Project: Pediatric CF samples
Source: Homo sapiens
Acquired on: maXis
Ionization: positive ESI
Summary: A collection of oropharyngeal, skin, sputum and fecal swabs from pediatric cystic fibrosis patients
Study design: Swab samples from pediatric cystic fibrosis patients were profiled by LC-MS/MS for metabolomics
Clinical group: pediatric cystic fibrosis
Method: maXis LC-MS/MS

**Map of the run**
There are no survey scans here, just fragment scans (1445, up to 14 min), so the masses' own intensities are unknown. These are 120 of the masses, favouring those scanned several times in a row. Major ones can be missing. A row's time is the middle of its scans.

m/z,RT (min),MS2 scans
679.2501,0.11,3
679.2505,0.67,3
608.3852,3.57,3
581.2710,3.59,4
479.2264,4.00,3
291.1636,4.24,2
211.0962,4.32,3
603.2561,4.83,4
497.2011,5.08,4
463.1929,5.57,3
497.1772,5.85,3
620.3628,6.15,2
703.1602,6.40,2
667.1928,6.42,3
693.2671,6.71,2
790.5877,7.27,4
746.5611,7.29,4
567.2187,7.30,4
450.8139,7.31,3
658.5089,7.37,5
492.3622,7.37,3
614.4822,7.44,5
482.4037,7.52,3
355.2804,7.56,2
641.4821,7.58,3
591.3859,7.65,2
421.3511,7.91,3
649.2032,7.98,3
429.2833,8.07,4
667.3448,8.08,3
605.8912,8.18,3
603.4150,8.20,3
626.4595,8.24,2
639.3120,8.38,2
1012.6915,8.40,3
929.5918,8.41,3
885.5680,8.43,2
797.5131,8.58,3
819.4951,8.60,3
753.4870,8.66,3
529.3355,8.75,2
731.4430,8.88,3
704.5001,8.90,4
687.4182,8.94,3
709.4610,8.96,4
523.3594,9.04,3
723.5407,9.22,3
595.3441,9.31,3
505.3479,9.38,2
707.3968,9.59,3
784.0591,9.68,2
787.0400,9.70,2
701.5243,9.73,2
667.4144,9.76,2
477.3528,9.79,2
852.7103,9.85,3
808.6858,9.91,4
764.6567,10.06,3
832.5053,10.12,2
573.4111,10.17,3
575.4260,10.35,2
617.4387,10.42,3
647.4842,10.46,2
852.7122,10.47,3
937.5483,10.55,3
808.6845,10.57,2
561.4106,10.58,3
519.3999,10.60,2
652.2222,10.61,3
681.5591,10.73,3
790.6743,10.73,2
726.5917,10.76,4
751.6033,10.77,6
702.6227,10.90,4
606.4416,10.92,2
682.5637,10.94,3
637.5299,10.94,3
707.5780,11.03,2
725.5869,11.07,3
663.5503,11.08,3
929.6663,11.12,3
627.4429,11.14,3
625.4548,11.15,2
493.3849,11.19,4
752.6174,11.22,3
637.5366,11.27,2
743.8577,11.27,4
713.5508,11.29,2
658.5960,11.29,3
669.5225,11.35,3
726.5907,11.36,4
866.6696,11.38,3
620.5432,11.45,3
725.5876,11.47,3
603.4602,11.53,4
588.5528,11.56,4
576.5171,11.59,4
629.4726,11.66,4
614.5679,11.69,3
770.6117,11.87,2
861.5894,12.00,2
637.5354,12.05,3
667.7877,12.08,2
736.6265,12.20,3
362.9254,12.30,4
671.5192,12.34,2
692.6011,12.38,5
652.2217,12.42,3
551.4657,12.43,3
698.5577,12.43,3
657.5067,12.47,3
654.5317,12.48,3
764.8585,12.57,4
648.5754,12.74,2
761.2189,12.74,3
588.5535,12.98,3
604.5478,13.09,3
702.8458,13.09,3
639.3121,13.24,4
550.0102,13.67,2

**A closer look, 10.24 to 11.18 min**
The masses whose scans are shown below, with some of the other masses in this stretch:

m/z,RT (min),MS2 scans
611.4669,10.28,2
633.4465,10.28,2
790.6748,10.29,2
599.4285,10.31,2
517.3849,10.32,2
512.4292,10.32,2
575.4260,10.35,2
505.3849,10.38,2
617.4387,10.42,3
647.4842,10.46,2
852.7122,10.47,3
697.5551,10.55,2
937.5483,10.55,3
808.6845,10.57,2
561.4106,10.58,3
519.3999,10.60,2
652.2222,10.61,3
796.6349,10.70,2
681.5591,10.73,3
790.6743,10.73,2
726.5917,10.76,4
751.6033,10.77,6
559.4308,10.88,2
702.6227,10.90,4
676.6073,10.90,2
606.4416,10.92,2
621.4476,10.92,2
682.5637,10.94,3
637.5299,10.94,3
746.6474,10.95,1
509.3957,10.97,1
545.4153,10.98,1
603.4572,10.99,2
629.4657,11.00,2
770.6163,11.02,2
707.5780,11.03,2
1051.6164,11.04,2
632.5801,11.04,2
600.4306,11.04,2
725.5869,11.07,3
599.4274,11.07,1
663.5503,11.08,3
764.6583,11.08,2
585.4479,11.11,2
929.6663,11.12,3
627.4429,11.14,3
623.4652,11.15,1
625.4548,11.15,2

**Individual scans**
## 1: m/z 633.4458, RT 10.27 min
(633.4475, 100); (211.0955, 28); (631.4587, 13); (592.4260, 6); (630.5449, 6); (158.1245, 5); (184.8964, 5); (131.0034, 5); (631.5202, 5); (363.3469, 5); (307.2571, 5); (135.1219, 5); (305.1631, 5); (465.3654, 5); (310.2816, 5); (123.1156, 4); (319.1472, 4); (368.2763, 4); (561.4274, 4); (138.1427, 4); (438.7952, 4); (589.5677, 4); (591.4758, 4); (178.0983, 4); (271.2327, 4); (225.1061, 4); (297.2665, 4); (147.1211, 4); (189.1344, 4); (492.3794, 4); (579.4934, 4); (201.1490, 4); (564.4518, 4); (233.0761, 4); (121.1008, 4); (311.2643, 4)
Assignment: Ion formula C39H62NaO5+; adduct and structure open. This ion alone may not settle the call.

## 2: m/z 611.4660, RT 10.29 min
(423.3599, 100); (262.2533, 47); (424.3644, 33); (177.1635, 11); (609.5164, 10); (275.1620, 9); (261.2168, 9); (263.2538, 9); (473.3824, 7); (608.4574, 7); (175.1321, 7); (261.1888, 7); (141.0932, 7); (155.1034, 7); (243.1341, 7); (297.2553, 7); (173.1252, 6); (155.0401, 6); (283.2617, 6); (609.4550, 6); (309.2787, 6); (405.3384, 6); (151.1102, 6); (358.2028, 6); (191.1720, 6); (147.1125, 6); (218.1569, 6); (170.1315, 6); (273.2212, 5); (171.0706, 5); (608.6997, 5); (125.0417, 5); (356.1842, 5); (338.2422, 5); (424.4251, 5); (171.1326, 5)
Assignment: Ion formula C39H63O5+; adduct and structure open. This scan alone may not settle the call.
Peaks:
- 175.1321: C9H19O3+
- 177.1635: C13H21+
- 273.2212: C19H29O+
- 275.1620: C17H23O3+
- 283.2617: C18H35O2+
- 297.2553: C22H33+
- 309.2787: C20H37O2+
- 423.3599: C30H47O+

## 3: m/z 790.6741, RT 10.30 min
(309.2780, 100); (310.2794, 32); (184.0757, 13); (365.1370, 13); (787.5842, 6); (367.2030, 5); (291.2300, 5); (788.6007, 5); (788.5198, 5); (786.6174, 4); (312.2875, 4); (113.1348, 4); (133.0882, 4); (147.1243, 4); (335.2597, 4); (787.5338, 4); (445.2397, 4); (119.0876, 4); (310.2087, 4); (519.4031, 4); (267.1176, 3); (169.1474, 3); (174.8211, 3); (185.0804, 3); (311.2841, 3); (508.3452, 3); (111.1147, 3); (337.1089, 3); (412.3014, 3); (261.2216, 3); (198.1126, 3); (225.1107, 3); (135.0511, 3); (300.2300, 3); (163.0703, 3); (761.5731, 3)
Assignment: Tentative composition C45H92NO9+. This ion alone may not settle the call.
Peaks:
- 184.0757: C12H10NO+
- 291.2300: C19H31O2+
- 309.2780: C20H37O2+
- 312.2875: C19H38NO2+

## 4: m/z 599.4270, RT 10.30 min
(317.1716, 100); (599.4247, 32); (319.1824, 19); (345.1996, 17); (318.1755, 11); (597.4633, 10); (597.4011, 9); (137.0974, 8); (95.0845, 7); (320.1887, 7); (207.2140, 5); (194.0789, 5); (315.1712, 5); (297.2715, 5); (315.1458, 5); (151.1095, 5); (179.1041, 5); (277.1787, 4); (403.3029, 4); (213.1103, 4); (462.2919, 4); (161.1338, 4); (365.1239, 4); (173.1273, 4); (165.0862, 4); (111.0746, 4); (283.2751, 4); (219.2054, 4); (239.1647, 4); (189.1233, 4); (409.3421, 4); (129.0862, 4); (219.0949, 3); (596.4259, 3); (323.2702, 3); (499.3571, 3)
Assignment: Tentative composition C35H60NaO6+.
Peaks:
- 95.0845: C7H11+
- 151.1095: C8H16NaO+
- 179.1041: C9H16NaO2+
- 277.1787: C17H25O3+
- 317.1716: C17H26NaO4+
- 403.3029: C22H43O6+
- 599.4247: C35H60NaO6+ (precursor)

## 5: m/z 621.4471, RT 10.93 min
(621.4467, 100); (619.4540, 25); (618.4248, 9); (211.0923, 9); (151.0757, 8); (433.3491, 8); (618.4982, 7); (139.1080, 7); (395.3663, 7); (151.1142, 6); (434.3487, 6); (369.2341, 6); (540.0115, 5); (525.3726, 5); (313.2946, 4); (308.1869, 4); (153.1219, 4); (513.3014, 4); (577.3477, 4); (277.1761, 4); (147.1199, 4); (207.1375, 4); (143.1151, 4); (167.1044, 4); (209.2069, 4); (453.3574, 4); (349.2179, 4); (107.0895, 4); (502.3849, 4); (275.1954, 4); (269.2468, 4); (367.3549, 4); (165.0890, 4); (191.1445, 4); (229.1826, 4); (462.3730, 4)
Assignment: Tentative composition C38H62NaO5+. This ion alone may not settle the call.

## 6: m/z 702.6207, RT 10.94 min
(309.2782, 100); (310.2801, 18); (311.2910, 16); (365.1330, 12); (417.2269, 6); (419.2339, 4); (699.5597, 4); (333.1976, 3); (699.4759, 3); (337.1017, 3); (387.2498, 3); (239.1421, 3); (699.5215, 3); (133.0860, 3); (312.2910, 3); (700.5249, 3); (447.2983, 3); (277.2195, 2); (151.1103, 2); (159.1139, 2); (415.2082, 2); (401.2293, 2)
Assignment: Tentative composition C41H84NO7+.
Peaks:
- 309.2782: C20H37O2+

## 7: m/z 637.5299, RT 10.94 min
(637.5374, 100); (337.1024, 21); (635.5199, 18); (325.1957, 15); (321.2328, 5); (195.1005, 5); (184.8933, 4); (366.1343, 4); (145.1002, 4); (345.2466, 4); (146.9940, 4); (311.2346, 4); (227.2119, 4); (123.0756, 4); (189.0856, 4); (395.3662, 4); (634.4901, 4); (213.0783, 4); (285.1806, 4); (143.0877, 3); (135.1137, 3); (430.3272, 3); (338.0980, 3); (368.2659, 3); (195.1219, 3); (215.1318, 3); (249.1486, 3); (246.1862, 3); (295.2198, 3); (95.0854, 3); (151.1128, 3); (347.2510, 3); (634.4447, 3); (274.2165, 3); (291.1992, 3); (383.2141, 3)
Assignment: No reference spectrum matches. Formula: undetermined. Low-mass fragments fit 145.1002 C11H13+, 95.0854 C7H11+.

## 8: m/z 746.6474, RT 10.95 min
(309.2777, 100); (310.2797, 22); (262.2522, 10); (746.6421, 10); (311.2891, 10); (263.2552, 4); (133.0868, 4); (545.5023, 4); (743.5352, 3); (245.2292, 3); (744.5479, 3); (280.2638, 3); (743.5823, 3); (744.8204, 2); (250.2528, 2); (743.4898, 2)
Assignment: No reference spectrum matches. Formula candidates: C43H88NO8+, score 0.48.

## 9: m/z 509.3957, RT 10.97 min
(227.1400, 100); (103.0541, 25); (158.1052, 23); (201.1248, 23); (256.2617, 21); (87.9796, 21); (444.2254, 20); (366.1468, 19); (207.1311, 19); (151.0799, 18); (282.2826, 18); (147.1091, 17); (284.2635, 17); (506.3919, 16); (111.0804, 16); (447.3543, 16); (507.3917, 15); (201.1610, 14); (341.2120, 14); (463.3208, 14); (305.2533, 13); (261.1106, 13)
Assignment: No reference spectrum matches. Formula: undetermined. Low-mass fragments fit 111.0804 C7H11O+, 103.0541 C8H7+.

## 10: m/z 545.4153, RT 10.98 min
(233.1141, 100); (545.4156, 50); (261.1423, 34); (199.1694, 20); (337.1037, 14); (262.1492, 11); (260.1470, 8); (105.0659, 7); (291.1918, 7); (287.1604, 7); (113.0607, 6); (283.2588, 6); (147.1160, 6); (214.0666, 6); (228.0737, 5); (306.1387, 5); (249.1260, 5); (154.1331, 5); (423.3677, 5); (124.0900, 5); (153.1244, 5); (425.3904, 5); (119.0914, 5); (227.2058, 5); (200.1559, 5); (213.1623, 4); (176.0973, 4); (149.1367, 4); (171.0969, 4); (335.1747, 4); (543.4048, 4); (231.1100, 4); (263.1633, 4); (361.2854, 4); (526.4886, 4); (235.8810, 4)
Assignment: C32H58NaO5+; most likely C32H58O5 as [M+Na]+. No structure assigned. This scan alone may not settle the call.
Peaks:
- 147.1160: C11H15+
- 153.1244: C8H18NaO+
- 199.1694: C12H23O2+
- 213.1623: C16H21+
- 233.1141: C12H18NaO3+
- 287.1604: C16H24NaO3+
- 291.1918: C16H28NaO3+
- 545.4156: C32H58NaO5+ (precursor)

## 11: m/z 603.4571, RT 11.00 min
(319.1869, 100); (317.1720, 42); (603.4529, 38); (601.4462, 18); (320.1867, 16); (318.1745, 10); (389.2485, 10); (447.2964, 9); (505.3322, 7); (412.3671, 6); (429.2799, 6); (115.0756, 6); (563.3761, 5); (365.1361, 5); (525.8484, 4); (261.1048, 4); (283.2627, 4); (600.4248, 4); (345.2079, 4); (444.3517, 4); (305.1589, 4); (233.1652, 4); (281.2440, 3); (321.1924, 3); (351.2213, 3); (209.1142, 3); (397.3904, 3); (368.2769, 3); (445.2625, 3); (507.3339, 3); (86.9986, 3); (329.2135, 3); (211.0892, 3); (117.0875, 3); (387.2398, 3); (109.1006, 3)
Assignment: Tentative composition C35H64NaO6+.
Peaks:
- 115.0756: C6H11O2+
- 283.2627: C18H35O2+
- 317.1720: C17H26NaO4+
- 319.1869: C17H28NaO4+
Possible structures for C35H64O6 [M+Na]+ (probability):
- Giganin, CCCCCCCCCCCCCCC(O)C(O)CCC=CCCC(O)CCCCCC(O)CC1=CC(C)OC1=O 0.10
- Murisolin, CCCCCCCCCCCCC(O)C1CCC(C(O)CCCCCCCCCCC(O)CC2=CC(C)OC2=O)O1 0.05
- CCCCCCCCCCCCCCC(O)C1CC(O)C(CCCCCCCCCC(O)CC2=CC(C)OC2=O)O1 0.04
- Corossoline, CCCCCCCCCCCCC(O)C1CCC(C(O)CCCCC(O)CCCCCCCC2=CC(C)OC2=O)O1 0.04
- Longifolicin, CCCCCCCCCCCCCCC(O)C1CCC(C(O)CCC(O)CCCCCCCC2=CC(C)OC2=O)O1 0.03
- none of these 0.74

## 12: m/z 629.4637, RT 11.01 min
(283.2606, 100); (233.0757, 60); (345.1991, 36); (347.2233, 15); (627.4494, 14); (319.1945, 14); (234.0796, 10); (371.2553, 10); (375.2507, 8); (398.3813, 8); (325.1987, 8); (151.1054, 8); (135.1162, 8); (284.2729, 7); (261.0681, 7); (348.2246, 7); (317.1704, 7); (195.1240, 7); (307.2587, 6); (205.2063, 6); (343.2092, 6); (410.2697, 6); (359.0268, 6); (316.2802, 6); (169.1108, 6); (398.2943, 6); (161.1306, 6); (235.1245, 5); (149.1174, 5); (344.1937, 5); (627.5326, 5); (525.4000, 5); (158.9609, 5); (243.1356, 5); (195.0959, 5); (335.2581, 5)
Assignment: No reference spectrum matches. Formula: undetermined. Low-mass fragments fit 149.1174 C7H17O3+, 135.1162 C10H15+.

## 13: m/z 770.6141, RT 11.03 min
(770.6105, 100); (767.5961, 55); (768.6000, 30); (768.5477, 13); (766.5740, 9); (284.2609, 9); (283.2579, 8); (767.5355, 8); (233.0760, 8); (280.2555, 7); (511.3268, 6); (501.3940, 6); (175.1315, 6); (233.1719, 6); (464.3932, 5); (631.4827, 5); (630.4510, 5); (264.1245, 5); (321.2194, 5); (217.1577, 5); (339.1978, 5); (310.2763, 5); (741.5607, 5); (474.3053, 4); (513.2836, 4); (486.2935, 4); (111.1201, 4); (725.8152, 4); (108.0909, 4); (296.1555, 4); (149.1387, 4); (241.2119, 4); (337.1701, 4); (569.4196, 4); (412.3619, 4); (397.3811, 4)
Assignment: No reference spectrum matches. Formula: undetermined. Low-mass fragments fit 149.1387 C5H17N4O+.

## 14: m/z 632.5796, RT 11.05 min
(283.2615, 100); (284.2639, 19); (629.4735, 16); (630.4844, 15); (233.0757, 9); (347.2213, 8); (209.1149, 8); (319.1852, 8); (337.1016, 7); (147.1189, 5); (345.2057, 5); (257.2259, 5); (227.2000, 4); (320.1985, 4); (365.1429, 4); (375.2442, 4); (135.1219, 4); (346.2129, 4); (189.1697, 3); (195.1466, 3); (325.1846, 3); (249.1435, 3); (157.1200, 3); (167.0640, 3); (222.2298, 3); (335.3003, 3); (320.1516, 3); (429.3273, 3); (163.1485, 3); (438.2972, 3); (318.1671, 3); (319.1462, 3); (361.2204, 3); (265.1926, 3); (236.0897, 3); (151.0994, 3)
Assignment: C37H78NO6+; most likely C37H74O6 as [M+NH4]+. No structure assigned. Class: Fatty Acyls. This scan alone may not settle the call.
Peaks:
- 257.2259: C19H29+
- 283.2615: C18H35O2+
Possible structures for C37H74O6 [M+NH4]+ (probability):
- CCCCCCCCCCCCCCCC(=O)OCCOCCOCCOCCOCCCCCCCCCCCCC 0.45
- none of these 0.55

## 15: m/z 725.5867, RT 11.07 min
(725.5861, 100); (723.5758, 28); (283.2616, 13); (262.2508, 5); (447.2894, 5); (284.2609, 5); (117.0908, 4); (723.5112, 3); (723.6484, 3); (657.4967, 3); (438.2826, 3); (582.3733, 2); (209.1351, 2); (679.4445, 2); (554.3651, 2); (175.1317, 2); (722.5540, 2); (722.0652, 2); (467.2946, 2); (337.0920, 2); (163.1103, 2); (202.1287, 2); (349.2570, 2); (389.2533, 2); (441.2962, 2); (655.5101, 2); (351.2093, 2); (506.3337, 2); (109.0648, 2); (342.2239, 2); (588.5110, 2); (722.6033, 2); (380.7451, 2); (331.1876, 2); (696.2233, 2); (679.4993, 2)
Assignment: Tentative composition C41H82NaO8+. This ion alone may not settle the call.

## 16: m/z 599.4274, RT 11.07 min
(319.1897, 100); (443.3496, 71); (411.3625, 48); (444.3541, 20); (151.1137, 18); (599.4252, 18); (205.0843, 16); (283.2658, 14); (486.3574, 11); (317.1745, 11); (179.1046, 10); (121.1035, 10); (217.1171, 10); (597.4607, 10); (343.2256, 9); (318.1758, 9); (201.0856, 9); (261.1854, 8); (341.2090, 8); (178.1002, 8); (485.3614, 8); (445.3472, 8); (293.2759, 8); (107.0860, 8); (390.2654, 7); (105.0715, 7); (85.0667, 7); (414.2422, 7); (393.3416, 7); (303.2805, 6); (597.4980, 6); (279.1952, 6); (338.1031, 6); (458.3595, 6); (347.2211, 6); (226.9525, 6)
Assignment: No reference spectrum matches. Formula: undetermined. Low-mass fragments fit 107.0860 C8H11+.

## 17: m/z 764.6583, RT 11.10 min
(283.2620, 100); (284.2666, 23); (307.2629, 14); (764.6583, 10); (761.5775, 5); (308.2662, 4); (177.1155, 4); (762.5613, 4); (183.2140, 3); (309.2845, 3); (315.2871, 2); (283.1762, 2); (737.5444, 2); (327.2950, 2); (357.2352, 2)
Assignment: Tentative composition C43H90NO9+.
Peaks:
- 283.2620: C18H35O2+
- 307.2629: C20H35O2+
- 764.6583: C43H90NO9+ (precursor)
Possible structures for C43H86O9 [M+NH4]+ (probability):
- CCCCCCCCCCCCCCCC(=O)OCCOCCOCCOCCOCCOCCOCCOCCCCCCCCCCCCC 0.48
- none of these 0.52

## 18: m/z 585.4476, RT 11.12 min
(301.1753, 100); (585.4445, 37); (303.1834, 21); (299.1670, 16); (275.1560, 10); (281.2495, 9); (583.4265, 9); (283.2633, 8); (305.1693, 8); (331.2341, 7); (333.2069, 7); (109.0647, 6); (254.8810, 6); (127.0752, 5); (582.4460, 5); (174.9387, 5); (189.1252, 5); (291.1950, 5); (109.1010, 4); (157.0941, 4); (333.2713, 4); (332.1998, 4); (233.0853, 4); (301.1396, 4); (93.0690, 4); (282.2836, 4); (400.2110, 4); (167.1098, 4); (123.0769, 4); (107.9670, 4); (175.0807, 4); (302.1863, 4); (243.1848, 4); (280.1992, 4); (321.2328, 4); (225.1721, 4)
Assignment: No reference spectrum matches. Formula: undetermined. Low-mass fragments fit 127.0752 C7H11O2+, 109.0647 C7H9O+.

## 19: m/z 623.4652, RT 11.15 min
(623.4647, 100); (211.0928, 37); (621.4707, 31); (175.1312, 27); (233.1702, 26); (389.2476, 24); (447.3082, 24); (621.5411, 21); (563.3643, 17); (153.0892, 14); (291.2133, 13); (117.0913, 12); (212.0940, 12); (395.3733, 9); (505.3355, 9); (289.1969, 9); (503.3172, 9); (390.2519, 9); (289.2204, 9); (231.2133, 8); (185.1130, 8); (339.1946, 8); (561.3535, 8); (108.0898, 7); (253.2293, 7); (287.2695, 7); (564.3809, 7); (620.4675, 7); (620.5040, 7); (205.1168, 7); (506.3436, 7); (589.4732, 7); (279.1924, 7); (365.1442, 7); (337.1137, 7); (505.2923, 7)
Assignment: Tentative composition C38H64NaO5+. This ion alone may not settle the call.

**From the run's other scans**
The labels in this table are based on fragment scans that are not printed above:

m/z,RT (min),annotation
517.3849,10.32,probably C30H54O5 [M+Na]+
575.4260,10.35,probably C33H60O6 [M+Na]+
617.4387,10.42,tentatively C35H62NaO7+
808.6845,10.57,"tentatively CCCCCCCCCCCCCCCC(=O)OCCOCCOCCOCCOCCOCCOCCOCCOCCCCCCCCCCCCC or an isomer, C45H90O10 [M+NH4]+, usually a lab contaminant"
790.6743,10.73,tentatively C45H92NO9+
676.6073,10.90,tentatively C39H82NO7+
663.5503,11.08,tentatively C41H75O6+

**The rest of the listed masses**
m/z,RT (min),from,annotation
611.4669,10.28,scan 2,probably C39H63O5+
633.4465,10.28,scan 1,probably C39H62NaO5+
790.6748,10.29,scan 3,tentatively C45H92NO9+
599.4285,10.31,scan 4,tentatively C35H60NaO6+
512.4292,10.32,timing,probably [M+NH4]+ of the molecule that gives 517.3849 (C30H54O5)
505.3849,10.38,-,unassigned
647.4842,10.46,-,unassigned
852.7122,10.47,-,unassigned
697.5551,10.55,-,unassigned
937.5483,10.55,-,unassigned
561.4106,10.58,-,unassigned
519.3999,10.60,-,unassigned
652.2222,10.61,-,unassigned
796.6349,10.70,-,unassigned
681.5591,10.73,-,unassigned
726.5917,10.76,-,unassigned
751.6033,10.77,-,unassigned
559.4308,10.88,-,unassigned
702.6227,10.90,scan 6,tentatively C41H84NO7+
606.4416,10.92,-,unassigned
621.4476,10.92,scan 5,tentatively C38H62NaO5+
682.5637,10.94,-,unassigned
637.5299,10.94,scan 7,unassigned
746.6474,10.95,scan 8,unassigned
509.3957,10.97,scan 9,unassigned
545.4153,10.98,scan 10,probably C32H58O5 [M+Na]+
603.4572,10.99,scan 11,tentatively C35H64NaO6+
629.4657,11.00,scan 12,unassigned
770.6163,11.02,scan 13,unassigned
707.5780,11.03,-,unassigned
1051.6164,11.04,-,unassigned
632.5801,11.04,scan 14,probably C37H74O6 [M+NH4]+
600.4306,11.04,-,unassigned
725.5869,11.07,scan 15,tentatively C41H82NaO8+
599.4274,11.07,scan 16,unassigned
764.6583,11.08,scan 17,tentatively C43H90NO9+
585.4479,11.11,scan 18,unassigned
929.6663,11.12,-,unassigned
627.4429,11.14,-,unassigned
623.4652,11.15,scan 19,tentatively C38H64NaO5+
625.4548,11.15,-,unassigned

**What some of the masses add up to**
- At 10.32 min, 2 masses probably come from one molecule, C30H54O5: 517.3849 [M+Na]+ and 512.4292 [M+NH4]+.